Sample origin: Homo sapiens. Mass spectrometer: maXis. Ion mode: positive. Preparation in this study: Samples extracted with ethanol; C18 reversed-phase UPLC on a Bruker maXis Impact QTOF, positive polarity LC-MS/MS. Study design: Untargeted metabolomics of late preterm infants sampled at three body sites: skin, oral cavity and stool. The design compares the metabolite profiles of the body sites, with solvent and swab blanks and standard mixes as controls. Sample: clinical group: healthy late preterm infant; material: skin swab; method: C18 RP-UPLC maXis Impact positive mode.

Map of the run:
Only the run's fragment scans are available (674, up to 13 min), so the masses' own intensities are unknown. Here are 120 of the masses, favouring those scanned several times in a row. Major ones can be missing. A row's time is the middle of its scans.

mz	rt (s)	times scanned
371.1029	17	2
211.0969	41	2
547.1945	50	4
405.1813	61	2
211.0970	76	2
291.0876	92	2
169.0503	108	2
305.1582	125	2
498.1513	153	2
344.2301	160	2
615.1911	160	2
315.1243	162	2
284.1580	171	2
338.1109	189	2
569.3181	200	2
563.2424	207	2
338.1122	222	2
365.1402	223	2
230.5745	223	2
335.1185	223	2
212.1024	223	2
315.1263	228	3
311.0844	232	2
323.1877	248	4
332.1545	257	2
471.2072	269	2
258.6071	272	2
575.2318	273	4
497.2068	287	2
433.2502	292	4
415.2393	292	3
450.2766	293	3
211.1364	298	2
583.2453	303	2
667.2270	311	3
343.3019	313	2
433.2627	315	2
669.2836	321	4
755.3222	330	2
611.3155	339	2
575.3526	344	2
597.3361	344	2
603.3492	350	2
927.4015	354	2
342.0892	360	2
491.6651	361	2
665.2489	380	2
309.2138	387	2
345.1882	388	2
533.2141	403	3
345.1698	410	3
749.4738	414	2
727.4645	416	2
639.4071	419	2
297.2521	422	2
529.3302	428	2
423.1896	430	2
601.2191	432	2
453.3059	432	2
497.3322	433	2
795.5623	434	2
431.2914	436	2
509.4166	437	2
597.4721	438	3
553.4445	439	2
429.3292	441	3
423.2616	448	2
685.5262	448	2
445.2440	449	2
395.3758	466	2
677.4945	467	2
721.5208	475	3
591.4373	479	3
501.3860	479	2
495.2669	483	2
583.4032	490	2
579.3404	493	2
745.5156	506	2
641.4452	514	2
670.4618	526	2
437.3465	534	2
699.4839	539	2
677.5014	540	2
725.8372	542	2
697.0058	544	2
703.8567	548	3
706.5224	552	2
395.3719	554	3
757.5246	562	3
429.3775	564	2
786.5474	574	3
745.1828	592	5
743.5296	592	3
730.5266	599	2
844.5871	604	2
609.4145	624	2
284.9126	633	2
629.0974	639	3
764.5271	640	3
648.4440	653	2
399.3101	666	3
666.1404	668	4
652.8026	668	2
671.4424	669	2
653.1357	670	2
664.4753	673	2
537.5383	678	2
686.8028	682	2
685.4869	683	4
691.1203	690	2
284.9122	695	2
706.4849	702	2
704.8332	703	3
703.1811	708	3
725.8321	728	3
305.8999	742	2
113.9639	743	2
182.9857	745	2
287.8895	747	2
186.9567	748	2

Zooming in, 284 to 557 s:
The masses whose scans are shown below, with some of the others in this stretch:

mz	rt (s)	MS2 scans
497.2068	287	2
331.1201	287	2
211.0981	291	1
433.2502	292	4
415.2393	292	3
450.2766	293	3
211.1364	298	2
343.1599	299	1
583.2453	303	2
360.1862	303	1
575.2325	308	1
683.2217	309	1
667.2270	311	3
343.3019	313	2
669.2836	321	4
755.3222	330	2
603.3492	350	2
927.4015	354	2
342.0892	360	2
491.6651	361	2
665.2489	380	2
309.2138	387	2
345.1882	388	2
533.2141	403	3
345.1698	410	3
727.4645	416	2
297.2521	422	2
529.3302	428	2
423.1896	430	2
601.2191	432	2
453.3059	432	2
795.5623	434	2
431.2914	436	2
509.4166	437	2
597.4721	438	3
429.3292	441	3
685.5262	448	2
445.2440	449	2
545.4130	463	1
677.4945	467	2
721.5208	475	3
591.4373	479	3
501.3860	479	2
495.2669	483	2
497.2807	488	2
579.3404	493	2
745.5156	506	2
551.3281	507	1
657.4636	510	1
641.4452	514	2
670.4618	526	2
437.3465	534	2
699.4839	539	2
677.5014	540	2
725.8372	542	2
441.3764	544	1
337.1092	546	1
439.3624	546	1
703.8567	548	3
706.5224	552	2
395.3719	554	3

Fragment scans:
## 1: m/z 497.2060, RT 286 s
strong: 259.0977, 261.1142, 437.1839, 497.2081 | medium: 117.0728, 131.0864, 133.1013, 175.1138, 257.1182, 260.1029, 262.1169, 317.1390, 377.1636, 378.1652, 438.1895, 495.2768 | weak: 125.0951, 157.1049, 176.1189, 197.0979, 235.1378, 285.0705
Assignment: Likely formula C22H34O11 ([M+Na]+, ion C22H34NaO11+). A better scan would help confirm this.
Annotated peaks: 377.1636 C20H25O7+ | 317.1390 C16H22NaO5+ loss of C6H12O6 | 261.1142 C15H17O4+ | 259.0977 C15H15O4+ | 175.1138 C12H15O+ | 133.1013 C10H13+ | 131.0864 C10H11+

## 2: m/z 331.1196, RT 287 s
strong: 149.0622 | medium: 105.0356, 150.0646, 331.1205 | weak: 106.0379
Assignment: Tentative composition C18H19O6+. A better scan would help confirm this. Some main peaks are unassigned, so the spectrum may be mixed.

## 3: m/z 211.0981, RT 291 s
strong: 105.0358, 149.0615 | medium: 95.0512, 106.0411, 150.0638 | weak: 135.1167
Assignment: The ion is C11H15O4+. A better scan would help confirm this. Some main peaks are unassigned, so the spectrum may be mixed.

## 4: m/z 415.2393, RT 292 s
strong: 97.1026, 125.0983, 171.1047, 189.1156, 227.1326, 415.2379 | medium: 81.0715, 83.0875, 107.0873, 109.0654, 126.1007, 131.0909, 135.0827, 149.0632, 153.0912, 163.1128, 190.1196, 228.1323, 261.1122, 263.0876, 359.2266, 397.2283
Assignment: Fragments with one fitting formula: 107.0873 C8H11+, 97.1026 C7H13+, 83.0875 C6H11+, 81.0715 C6H9+. No confident formula. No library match.

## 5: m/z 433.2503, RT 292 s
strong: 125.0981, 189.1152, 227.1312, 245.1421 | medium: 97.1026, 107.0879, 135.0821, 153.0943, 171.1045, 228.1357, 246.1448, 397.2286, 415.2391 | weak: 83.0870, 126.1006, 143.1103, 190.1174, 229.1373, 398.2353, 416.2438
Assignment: Precursor loses H2O to 415.2391, 2 H2O to 397.2286. Fragments with one fitting formula: 125.0981 C8H13O+, 97.1026 C7H13+. No confident formula. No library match.

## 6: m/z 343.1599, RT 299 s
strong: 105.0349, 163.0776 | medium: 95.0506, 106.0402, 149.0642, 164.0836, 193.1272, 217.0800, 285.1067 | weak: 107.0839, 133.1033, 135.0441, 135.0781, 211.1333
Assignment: Tentative composition C20H24ClN2O+. A better scan would help confirm this.
Annotated peaks: 285.1067 C18H18ClO+ loss of C2H6N2 | 217.0800 C14H14Cl+ loss of C6H10N2O | 133.1033 C10H13+ | 107.0839 C8H11+ | 105.0349 C7H5O+ | 95.0506 C6H7O+

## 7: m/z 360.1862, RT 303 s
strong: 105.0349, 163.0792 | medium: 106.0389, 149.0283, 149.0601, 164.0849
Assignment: Tentative composition C20H27ClN3O+. This ion alone may not settle the call. Some main peaks are unassigned, so the spectrum may be mixed.

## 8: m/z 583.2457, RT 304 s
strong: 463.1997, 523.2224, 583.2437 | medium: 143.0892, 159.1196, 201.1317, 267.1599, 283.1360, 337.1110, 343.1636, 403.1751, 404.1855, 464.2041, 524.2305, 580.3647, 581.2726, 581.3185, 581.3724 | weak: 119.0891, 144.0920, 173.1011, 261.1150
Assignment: Tentative composition C28H39O13+. A better scan would help confirm this.
Annotated peaks: 583.2437 precursor | 523.2224 C26H35O11+ loss of C2H4O2 | 463.1997 C24H31O9+ loss of C4H8O4 | 403.1751 C22H27O7+ loss of C6H12O6 | 343.1636 C13H27O10+ | 337.1110 C13H21O10+ | 267.1599 C15H23O4+ | 261.1150 C15H17O4+

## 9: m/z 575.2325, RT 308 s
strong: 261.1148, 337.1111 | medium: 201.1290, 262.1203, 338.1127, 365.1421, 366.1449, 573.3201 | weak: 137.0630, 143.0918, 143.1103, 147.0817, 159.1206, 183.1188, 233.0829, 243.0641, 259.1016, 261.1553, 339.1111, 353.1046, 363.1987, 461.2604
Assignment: Tentative composition C31H36NaO9+. A better scan would help confirm this.
Annotated peaks: 365.1421 C22H21O5+ | 339.1111 C16H19O8+ | 337.1111 C20H17O5+ | 261.1148 C15H17O4+ | 201.1290 C14H17O+

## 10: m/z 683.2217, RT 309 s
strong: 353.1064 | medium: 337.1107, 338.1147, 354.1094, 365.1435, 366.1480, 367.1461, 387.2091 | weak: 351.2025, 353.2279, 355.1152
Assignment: Tentative formulas, best first: C31H39O17+ 0.39. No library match.

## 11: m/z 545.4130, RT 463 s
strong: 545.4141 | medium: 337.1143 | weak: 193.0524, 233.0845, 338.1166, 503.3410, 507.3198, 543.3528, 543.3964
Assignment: Tentative composition C32H58NaO5+. This ion alone may not settle the call.

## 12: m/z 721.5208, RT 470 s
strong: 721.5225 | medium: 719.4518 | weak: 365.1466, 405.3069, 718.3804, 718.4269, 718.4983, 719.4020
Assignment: Tentative composition C40H74NaO9+. This ion alone may not settle the call.

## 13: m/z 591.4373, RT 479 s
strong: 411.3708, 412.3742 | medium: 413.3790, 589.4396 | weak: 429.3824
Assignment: Precursor loses C6H12O6 to 411.3708. Tentative formulas, best first: C34H59N2O6+ 0.09. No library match.

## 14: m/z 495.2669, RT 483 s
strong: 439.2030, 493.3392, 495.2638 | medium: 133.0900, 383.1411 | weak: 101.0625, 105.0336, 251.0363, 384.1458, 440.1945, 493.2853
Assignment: Tentative composition C30H40O4P+. A better scan would help confirm this.

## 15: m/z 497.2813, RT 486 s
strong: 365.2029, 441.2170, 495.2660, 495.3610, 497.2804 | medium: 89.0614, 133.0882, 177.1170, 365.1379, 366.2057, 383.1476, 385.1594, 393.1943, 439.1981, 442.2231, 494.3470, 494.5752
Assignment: Likely formula C24H40N4O5S ([M+H]+, ion C24H41N4O5S+). A better scan would help confirm this.
Ranked candidates for C24H40N4O5S [M+H]+: Cc1c(C)c(S(=O)(=O)NC(N)=NCCCC(N)C(=O)OC(C)(C)C)c(C)c2c1OC(C)(C)CC2: 0.35 | Cc1c(C)c(S(=O)(=O)NC(N)=NCCCCNC(=O)OC(C)(C)C)c(C)c2c1OC(C)(C)CC2: 0.04 | other: 0.61
Annotated peaks: 497.2804 precursor | 441.2170 C20H33N4O5S+ loss of C4H8 | 439.1981 C20H31N4O5S+ loss of C4H10 | 393.1943 C19H29N4O3S+ loss of C5H12O2 | 177.1170 C6H17N4S+

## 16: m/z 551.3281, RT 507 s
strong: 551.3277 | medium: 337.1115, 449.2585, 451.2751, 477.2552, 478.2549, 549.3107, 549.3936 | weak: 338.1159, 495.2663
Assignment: Likely formula C33H43FN2O4 ([M+H]+, ion C33H44FN2O4+). A better scan would help confirm this.
Ranked candidates for C33H43FN2O4 [M+H]+: Cc1nc2c(cc(C3CCC(C)(C)CC3)n2C)c(-c2cc(F)c3c(c2C)CCCO3)c1C(OC(C)(C)C)C(=O)O: 0.27 | other: 0.73
Annotated peaks: 551.3277 precursor | 495.2663 C29H36FN2O4+ loss of C4H8 | 477.2552 C29H34FN2O3+ loss of C4H10O

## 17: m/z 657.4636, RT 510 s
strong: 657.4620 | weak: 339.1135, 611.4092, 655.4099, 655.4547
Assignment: Tentative composition C34H66NaO10+. A better scan would help confirm this.

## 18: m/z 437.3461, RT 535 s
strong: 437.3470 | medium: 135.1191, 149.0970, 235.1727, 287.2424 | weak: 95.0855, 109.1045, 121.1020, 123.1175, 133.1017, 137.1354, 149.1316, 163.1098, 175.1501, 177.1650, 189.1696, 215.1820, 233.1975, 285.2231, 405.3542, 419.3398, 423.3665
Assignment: The ion is C30H45O2+. A better scan would help confirm this.

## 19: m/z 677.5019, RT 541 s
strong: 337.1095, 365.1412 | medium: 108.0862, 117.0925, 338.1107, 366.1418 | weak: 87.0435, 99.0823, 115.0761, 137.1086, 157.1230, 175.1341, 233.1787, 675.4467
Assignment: Tentative composition C37H70N2NaO7+. A better scan would help confirm this.

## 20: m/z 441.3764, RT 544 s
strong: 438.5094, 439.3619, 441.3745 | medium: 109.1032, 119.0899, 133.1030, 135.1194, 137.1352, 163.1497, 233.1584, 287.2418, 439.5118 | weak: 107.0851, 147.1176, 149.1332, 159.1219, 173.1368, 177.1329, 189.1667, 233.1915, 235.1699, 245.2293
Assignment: Tentative composition C30H49O2+. A better scan would help confirm this. Some main peaks are unassigned, so the spectrum may be mixed.

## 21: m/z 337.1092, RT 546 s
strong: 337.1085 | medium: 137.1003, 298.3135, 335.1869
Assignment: Tentative composition C18H18NaO5+. A better scan would help confirm this.

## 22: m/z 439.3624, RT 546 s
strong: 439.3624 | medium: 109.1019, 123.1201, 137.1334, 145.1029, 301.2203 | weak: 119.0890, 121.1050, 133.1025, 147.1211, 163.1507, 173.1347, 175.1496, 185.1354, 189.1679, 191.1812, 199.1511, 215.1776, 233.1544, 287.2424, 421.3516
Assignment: The ion is C30H47O2+. A better scan would help confirm this.
Annotated peaks: 439.3624 precursor | 421.3516 C30H45O+ loss of H2O | 301.2203 C20H29O2+ loss of C10H18 | 233.1544 C15H21O2+ | 215.1776 C16H23+ | 191.1812 C14H23+ | 175.1496 C13H19+ | 173.1347 C13H17+ | 145.1029 C11H13+ | 137.1334 C10H17+ | 133.1025 C10H13+ | 109.1019 C8H13+

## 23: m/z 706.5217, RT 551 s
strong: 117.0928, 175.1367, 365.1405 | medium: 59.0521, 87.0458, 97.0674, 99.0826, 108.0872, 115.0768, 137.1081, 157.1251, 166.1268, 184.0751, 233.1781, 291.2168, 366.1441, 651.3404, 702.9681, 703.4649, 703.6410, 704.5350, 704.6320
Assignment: Tentative composition C41H73NO6P+. This ion alone may not settle the call.

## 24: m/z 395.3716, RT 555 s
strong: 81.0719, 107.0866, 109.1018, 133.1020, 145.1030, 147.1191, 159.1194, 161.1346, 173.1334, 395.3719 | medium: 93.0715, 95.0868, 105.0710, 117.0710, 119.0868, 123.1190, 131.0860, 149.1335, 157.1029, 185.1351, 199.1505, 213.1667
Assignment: Tentative composition C29H47+. Likely class: Steroids and steroid derivatives. A better scan would help confirm this.
Ranked candidates: Ikshusterol, CCC(CCC(C)C1CCC2C3C(O)C=C4CC(O)CCC4(C)C3CCC12C)C(C)C as [M+H-2H2O]+: 0.13 | Stigmast-4-ene-3,6-diol, CCC(CCC(C)C1CCC2C3CC(O)C4=CC(O)CCC4(C)C3CCC12C)C(C)C as [M+H-2H2O]+: 0.03 | CCC(CCC(C)C1CCC2C3C=CC4=CC=CCC4(C)C3CCC12C)C(C)C as [M+H]+: 0.03 | other: 0.81
Annotated peaks: 395.3719 precursor | 213.1667 C16H21+ loss of C13H26 | 199.1505 C15H19+ loss of C14H28 | 173.1334 C13H17+ | 161.1346 C12H17+ | 157.1029 C12H13+ | 149.1335 C11H17+ | 145.1030 C11H13+ | 133.1020 C10H13+ | 131.0860 C10H11+ | 119.0868 C9H11+ | 117.0710 C9H9+ | 109.1018 C8H13+ | 107.0866 C8H11+ | 105.0710 C8H9+ | 95.0868 C7H11+ | 93.0715 C7H9+ | 81.0719 C6H9+

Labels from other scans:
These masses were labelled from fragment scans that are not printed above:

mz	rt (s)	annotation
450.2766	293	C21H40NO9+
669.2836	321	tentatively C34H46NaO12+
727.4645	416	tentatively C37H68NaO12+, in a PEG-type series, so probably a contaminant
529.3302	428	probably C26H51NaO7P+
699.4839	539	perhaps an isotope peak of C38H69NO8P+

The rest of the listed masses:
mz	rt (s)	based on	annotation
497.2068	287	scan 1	probably C22H34O11 [M+Na]+
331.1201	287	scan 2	tentatively C18H19O6+ (the spectrum may be mixed)
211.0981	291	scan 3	probably C11H15O4+ (the spectrum may be mixed)
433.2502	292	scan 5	unlabelled
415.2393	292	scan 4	unlabelled
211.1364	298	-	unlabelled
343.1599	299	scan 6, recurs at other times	tentatively C20H24ClN2O+ (perhaps background, or a peak's tail)
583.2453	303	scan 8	tentatively C28H39O13+
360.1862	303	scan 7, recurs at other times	tentatively C20H27ClN3O+ (the spectrum may be mixed) (perhaps background, or a peak's tail)
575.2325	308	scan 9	tentatively C31H36NaO9+
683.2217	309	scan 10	unlabelled
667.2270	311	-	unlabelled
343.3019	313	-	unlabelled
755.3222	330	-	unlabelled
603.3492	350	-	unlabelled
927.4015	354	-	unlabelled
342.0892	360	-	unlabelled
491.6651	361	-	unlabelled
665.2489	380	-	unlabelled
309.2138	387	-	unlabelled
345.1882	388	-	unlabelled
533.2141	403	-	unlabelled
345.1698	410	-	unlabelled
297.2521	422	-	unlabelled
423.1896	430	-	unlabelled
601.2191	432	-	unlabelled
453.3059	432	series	probably a PEG-type polymer or detergent, one of a series 44.026 Da apart in neutral mass
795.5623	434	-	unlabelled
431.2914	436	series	probably a PEG-type polymer or detergent, one of a series 44.026 Da apart in neutral mass
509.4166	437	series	probably a PEG-type polymer or detergent, one of a series 44.026 Da apart in neutral mass
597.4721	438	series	probably a PEG-type polymer or detergent, one of a series 44.026 Da apart in neutral mass
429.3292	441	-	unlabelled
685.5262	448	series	probably a PEG-type polymer or detergent, one of a series 44.026 Da apart in neutral mass
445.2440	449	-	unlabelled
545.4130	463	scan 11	tentatively C32H58NaO5+
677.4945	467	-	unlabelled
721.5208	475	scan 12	tentatively C40H74NaO9+
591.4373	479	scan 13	unlabelled
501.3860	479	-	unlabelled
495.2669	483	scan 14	tentatively C30H40O4P+
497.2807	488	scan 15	probably C24H40N4O5S [M+H]+
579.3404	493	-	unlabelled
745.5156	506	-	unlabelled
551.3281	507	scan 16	probably C33H43FN2O4 [M+H]+
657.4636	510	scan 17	tentatively C34H66NaO10+
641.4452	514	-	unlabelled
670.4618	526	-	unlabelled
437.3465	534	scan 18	probably C30H45O2+
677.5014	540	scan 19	tentatively C37H70N2NaO7+
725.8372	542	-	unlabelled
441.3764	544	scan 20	tentatively C30H49O2+ (the spectrum may be mixed)
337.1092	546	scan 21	tentatively C18H18NaO5+
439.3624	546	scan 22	probably C30H47O2+
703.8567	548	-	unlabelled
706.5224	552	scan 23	tentatively C41H73NO6P+
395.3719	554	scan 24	tentatively C29H47+